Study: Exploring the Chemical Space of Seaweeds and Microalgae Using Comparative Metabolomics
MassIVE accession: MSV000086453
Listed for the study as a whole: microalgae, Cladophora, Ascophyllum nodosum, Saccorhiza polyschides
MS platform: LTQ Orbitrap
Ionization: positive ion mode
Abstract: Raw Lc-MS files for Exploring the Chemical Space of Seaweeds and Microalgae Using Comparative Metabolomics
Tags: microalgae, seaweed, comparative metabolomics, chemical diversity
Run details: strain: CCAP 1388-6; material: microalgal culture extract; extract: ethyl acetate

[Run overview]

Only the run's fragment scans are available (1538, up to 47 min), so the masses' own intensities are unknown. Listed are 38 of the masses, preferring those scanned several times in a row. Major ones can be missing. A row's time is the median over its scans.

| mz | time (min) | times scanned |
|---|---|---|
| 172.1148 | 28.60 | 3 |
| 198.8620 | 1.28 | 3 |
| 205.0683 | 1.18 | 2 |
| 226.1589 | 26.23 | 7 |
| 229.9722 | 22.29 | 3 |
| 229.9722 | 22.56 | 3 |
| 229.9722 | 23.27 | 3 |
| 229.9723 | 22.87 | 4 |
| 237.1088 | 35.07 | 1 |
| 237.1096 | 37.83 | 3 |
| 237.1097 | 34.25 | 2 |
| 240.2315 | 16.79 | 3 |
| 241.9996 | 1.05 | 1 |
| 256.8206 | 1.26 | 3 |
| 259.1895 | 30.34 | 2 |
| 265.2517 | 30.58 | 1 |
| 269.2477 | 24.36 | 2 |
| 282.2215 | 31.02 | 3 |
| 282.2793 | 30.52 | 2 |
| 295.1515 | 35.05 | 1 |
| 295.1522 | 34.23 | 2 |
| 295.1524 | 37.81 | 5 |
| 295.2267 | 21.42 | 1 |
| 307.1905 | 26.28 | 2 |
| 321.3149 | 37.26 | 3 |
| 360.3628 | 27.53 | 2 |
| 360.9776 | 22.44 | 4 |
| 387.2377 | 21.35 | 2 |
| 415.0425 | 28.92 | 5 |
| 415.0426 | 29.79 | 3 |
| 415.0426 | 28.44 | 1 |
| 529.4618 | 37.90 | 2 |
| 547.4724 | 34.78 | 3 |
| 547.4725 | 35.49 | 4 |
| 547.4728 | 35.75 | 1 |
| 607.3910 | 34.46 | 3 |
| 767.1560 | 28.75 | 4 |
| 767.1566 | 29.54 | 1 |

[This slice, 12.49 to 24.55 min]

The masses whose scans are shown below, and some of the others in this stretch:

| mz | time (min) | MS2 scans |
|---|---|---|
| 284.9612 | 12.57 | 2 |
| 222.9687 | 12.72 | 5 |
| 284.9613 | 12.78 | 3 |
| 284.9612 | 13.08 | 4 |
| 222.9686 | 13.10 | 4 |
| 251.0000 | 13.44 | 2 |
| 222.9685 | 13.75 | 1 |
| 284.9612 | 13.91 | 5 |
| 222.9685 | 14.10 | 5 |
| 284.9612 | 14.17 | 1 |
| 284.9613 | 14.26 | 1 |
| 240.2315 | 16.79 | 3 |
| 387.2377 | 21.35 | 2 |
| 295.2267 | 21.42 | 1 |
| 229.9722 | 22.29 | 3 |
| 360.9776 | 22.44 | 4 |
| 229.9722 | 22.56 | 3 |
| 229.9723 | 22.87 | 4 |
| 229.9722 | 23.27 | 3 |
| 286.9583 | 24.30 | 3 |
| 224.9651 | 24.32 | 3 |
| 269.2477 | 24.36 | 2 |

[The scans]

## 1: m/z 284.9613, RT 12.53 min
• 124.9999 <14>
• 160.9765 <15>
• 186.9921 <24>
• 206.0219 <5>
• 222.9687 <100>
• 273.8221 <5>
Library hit: Tris(2-chloroethyl) phosphate; C6H12Cl3O4P; [M+H]+; O=P(OCCCl)(OCCCl)OCCCl. A positional isomer or stereoisomer could give the same spectrum. (Organic acids and derivatives > Organic phosphoric acids and derivatives)

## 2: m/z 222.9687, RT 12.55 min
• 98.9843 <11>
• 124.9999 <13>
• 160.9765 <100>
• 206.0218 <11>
Composition C4H10Cl2O4P+; not identified further. May be an in-source fragment. (p = 0.95)

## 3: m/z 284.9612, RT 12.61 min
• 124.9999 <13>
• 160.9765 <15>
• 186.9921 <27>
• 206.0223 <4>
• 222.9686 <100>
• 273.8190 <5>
Neutral formula C6H12Cl3O4P ([M+H]+); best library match Tris(2-chloroethyl) phosphate, SMILES O=P(OCCCl)(OCCCl)OCCCl. Compound class: Organic acids and derivatives > Organic phosphoric acids and derivatives.

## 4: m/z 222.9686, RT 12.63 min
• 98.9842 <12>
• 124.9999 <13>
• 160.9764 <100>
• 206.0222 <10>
Composition C4H10Cl2O4P+; not identified further. May be an in-source fragment. (p = 0.95)

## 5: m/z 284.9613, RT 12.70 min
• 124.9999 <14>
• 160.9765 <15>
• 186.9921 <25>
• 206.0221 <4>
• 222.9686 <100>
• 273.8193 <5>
[M+H]+, C6H12Cl3O4P, O(CCCl)P(=O)(OCCCl)OCCCl, Tris(2-chloroethyl) phosphate [level 2]. Class: Organic acids and derivatives > Organic phosphoric acids and derivatives.

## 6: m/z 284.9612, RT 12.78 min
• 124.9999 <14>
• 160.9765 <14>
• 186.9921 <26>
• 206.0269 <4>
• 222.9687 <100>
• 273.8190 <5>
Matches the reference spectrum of Tris(2-chloroethyl) phosphate. Formula C6H12Cl3O4P, ion [M+H]+, structure O=P(OCCCl)(OCCCl)OCCCl. Class: Organic acids and derivatives / Organic phosphoric acids and derivatives.

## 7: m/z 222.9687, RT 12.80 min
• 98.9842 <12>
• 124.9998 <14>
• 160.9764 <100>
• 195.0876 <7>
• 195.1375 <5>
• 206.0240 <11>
Composition C4H10Cl2O4P+; not identified further. May be an in-source fragment. (p = 0.95)

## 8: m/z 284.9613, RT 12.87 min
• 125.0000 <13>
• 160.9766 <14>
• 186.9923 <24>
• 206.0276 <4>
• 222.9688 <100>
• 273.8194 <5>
[M+H]+ of Tris(2-chloroethyl) phosphate (C6H12Cl3O4P); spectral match. O=P(OCCCl)(OCCCl)OCCCl. (Organic acids and derivatives / Organic phosphoric acids and derivatives)

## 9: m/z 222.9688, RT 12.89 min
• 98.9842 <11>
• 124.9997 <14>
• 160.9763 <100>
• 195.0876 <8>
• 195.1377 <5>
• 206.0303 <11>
Composition C4H10Cl2O4P+; not identified further. May be an in-source fragment. (p = 0.95)

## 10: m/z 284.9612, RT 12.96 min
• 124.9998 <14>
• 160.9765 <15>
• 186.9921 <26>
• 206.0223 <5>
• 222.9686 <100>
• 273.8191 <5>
Putatively Tris(2-chloroethyl) phosphate (C6H12Cl3O4P, [M+H]+): O=P(OCCCl)(OCCCl)OCCCl. (Organic acids and derivatives > Organic phosphoric acids and derivatives)

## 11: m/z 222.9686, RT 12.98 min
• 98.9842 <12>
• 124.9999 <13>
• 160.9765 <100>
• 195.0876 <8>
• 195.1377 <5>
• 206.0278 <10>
Composition C4H10Cl2O4P+; not identified further. May be an in-source fragment. (p = 0.95)

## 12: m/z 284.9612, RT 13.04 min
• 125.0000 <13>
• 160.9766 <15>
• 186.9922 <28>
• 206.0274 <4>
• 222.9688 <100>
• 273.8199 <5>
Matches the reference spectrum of Tris(2-chloroethyl) phosphate. Formula C6H12Cl3O4P, ion [M+H]+, structure O=P(OCCCl)(OCCCl)OCCCl. Belongs to Organic phosphoric acids and derivatives.

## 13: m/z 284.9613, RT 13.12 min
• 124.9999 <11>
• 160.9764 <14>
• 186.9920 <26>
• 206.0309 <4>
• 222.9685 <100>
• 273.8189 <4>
C6H12Cl3O4P, seen as [M+H]+. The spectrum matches Tris(2-chloroethyl) phosphate, O=P(OCCCl)(OCCCl)OCCCl (MSI level 2). No standard was run, so an isomer is possible. Compound class: Organic acids and derivatives > Organic phosphoric acids and derivatives.

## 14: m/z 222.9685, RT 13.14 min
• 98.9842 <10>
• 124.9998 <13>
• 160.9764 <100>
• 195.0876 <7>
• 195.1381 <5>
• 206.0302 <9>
Composition C4H10Cl2O4P+; not identified further. May be an in-source fragment. (p = 0.95)

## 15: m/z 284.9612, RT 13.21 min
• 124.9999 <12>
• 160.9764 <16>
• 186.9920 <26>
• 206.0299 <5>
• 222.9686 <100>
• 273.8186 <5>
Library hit: Tris(2-chloroethyl) phosphate; C6H12Cl3O4P; [M+H]+; O=P(OCCCl)(OCCCl)OCCCl. Belongs to Organic acids and derivatives > Organic phosphoric acids and derivatives.

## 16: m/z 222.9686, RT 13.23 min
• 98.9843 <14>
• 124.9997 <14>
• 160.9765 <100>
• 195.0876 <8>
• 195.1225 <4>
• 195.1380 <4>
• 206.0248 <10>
Composition C4H10Cl2O4P+; not identified further. May be an in-source fragment. (p = 0.95)

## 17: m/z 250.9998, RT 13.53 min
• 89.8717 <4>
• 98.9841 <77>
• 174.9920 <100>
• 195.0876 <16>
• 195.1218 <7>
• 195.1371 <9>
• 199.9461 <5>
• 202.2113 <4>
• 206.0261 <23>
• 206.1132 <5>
Composition C6H14Cl2O4P+; not identified further. May be an in-source fragment. (p = 0.96)

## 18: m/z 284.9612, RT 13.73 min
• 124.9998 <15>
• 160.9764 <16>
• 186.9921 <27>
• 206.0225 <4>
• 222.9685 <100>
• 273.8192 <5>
Tris(2-chloroethyl) phosphate, C6H12Cl3O4P, [M+H]+, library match (level 2). SMILES O=P(OCCCl)(OCCCl)OCCCl. Belongs to Organic acids and derivatives > Organic phosphoric acids and derivatives.

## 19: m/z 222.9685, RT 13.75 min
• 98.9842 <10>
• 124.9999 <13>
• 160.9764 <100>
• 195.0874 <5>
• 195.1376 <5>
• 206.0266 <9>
Composition C4H10Cl2O4P+; not identified further. May be an in-source fragment. (p = 0.95)

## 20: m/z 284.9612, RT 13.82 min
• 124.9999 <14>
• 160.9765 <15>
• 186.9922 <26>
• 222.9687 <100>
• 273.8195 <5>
C6H12Cl3O4P, seen as [M+H]+. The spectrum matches Tris(2-chloroethyl) phosphate, O=P(OCCCl)(OCCCl)OCCCl (MSI level 2). (Organic acids and derivatives / Organic phosphoric acids and derivatives)

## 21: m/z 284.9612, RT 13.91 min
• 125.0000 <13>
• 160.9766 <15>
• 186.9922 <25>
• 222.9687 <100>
[M+H]+, C6H12Cl3O4P, C(CCl)OP(=O)(OCCCl)OCCCl, Tris(2-chloroethyl) phosphate [level 2]. Belongs to Organic acids and derivatives / Organic phosphoric acids and derivatives.

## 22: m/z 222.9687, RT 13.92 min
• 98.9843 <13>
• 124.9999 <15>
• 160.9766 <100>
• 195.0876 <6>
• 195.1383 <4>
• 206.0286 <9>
Composition C4H10Cl2O4P+; not identified further. May be an in-source fragment. (p = 0.95)

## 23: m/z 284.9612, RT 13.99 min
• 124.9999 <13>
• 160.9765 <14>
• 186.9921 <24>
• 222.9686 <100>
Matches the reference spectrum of Tris(2-chloroethyl) phosphate. Formula C6H12Cl3O4P, ion [M+H]+, structure O=P(OCCCl)(OCCCl)OCCCl. Belongs to Organic phosphoric acids and derivatives.

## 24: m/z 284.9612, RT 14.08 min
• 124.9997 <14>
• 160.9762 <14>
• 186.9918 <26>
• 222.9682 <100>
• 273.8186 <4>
[M+H]+ of Tris(2-chloroethyl) phosphate (C6H12Cl3O4P); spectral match. O=P(OCCCl)(OCCCl)OCCCl. Compound class: Organic phosphoric acids and derivatives.

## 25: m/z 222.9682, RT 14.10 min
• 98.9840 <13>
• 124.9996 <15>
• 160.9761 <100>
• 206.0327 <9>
Composition C4H10Cl2O4P+; not identified further. May be an in-source fragment. (p = 0.95)

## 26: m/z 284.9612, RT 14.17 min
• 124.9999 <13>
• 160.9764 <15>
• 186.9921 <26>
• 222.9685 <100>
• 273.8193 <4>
Putatively Tris(2-chloroethyl) phosphate (C6H12Cl3O4P, [M+H]+): O=P(OCCCl)(OCCCl)OCCCl. (Organic acids and derivatives > Organic phosphoric acids and derivatives)

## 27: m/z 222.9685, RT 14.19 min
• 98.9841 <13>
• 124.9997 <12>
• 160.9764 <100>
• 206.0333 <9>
Composition C4H10Cl2O4P+; not identified further. May be an in-source fragment. (p = 0.95)

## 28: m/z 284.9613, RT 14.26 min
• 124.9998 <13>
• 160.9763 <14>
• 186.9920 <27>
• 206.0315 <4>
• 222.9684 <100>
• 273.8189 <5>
[M+H]+, C6H12Cl3O4P, C(CCl)OP(=O)(OCCCl)OCCCl, Tris(2-chloroethyl) phosphate [level 2] A positional isomer or stereoisomer could give the same spectrum. Class: Organic acids and derivatives > Organic phosphoric acids and derivatives.

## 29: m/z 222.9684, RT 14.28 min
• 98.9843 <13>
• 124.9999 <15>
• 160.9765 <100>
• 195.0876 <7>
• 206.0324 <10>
Composition C4H10Cl2O4P+; not identified further. May be an in-source fragment. (p = 0.95)

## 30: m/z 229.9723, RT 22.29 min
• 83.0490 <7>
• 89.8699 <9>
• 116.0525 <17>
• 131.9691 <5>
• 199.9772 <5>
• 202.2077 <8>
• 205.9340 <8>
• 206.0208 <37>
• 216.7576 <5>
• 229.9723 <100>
Unknown.

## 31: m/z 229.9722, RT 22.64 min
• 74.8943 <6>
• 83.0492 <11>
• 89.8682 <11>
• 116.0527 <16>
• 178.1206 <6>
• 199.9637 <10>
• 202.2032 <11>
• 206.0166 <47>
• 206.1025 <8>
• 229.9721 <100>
No confident match or formula.

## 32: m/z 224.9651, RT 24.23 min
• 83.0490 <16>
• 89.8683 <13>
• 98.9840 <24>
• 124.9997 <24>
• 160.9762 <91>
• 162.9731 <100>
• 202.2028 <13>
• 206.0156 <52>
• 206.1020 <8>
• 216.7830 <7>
Reads as inorganic or metal-containing ion. (p = 0.80)

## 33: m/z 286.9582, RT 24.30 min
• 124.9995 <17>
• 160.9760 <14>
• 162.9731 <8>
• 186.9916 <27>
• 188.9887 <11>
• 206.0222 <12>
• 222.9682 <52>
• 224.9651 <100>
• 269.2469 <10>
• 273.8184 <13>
Tentative composition C6H13Cl3O4P+. The selected precursor is its M+2 isotope peak.

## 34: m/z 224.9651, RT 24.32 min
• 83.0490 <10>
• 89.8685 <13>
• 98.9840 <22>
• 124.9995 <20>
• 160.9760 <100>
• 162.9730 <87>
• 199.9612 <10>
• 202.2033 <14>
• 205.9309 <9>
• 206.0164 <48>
Reads as inorganic or metal-containing ion. (p = 0.80)

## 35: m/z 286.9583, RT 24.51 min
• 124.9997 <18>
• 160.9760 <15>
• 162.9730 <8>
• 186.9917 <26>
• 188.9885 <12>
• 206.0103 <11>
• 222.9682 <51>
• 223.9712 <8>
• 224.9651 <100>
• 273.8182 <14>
Tentative composition C6H13Cl3O4P+. The selected precursor is its M+2 isotope peak.

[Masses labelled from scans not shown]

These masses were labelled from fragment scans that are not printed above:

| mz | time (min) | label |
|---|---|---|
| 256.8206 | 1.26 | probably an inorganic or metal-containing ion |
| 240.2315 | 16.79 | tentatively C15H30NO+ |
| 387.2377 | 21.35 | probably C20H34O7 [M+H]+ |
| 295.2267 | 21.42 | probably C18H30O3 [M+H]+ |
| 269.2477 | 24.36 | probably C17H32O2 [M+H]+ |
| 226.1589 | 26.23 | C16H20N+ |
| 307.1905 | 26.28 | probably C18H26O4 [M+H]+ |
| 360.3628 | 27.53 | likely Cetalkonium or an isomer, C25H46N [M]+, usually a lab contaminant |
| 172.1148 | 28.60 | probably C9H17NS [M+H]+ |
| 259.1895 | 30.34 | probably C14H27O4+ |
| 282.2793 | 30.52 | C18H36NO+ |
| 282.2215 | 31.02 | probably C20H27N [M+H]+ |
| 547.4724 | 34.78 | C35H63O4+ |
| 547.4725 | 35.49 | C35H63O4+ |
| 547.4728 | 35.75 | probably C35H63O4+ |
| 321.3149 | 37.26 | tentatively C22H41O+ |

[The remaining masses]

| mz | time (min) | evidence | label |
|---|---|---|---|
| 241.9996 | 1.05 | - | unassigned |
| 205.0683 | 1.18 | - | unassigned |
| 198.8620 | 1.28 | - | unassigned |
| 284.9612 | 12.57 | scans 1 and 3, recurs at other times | putatively Tris(2-chloroethyl) phosphate, C6H12Cl3O4P [M+H]+, usually a lab contaminant (perhaps background, or a peak's tail) |
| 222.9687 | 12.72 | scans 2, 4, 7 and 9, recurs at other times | probably C4H10Cl2O4P+ (perhaps background, or a peak's tail) |
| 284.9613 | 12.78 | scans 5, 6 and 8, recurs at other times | putatively Tris(2-chloroethyl) phosphate, C6H12Cl3O4P [M+H]+, usually a lab contaminant (perhaps background, or a peak's tail) |
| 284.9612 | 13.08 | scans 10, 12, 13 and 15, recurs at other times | putatively Tris(2-chloroethyl) phosphate, C6H12Cl3O4P [M+H]+, usually a lab contaminant (perhaps background, or a peak's tail) |
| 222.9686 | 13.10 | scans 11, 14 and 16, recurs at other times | probably C4H10Cl2O4P+ (perhaps background, or a peak's tail) |
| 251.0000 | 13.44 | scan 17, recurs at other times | probably C6H14Cl2O4P+ (perhaps background, or a peak's tail) |
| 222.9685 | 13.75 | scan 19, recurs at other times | probably C4H10Cl2O4P+ (perhaps background, or a peak's tail) |
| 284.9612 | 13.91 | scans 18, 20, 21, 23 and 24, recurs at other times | putatively Tris(2-chloroethyl) phosphate, C6H12Cl3O4P [M+H]+, usually a lab contaminant (perhaps background, or a peak's tail) |
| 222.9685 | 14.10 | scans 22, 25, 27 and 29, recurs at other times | probably C4H10Cl2O4P+ (perhaps background, or a peak's tail) |
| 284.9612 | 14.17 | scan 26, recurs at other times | putatively Tris(2-chloroethyl) phosphate, C6H12Cl3O4P [M+H]+, usually a lab contaminant (perhaps background, or a peak's tail) |
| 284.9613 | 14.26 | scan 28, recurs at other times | putatively Tris(2-chloroethyl) phosphate, C6H12Cl3O4P [M+H]+, usually a lab contaminant (perhaps background, or a peak's tail) |
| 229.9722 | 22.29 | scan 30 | unassigned |
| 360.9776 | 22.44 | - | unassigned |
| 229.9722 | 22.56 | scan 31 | unassigned |
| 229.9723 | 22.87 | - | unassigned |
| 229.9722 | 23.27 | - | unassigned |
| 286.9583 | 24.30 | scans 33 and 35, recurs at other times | perhaps an isotope peak of C6H13Cl3O4P+ (perhaps background, or a peak's tail) |
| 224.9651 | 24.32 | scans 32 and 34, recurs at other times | probably an inorganic or metal-containing ion (perhaps background, or a peak's tail) |
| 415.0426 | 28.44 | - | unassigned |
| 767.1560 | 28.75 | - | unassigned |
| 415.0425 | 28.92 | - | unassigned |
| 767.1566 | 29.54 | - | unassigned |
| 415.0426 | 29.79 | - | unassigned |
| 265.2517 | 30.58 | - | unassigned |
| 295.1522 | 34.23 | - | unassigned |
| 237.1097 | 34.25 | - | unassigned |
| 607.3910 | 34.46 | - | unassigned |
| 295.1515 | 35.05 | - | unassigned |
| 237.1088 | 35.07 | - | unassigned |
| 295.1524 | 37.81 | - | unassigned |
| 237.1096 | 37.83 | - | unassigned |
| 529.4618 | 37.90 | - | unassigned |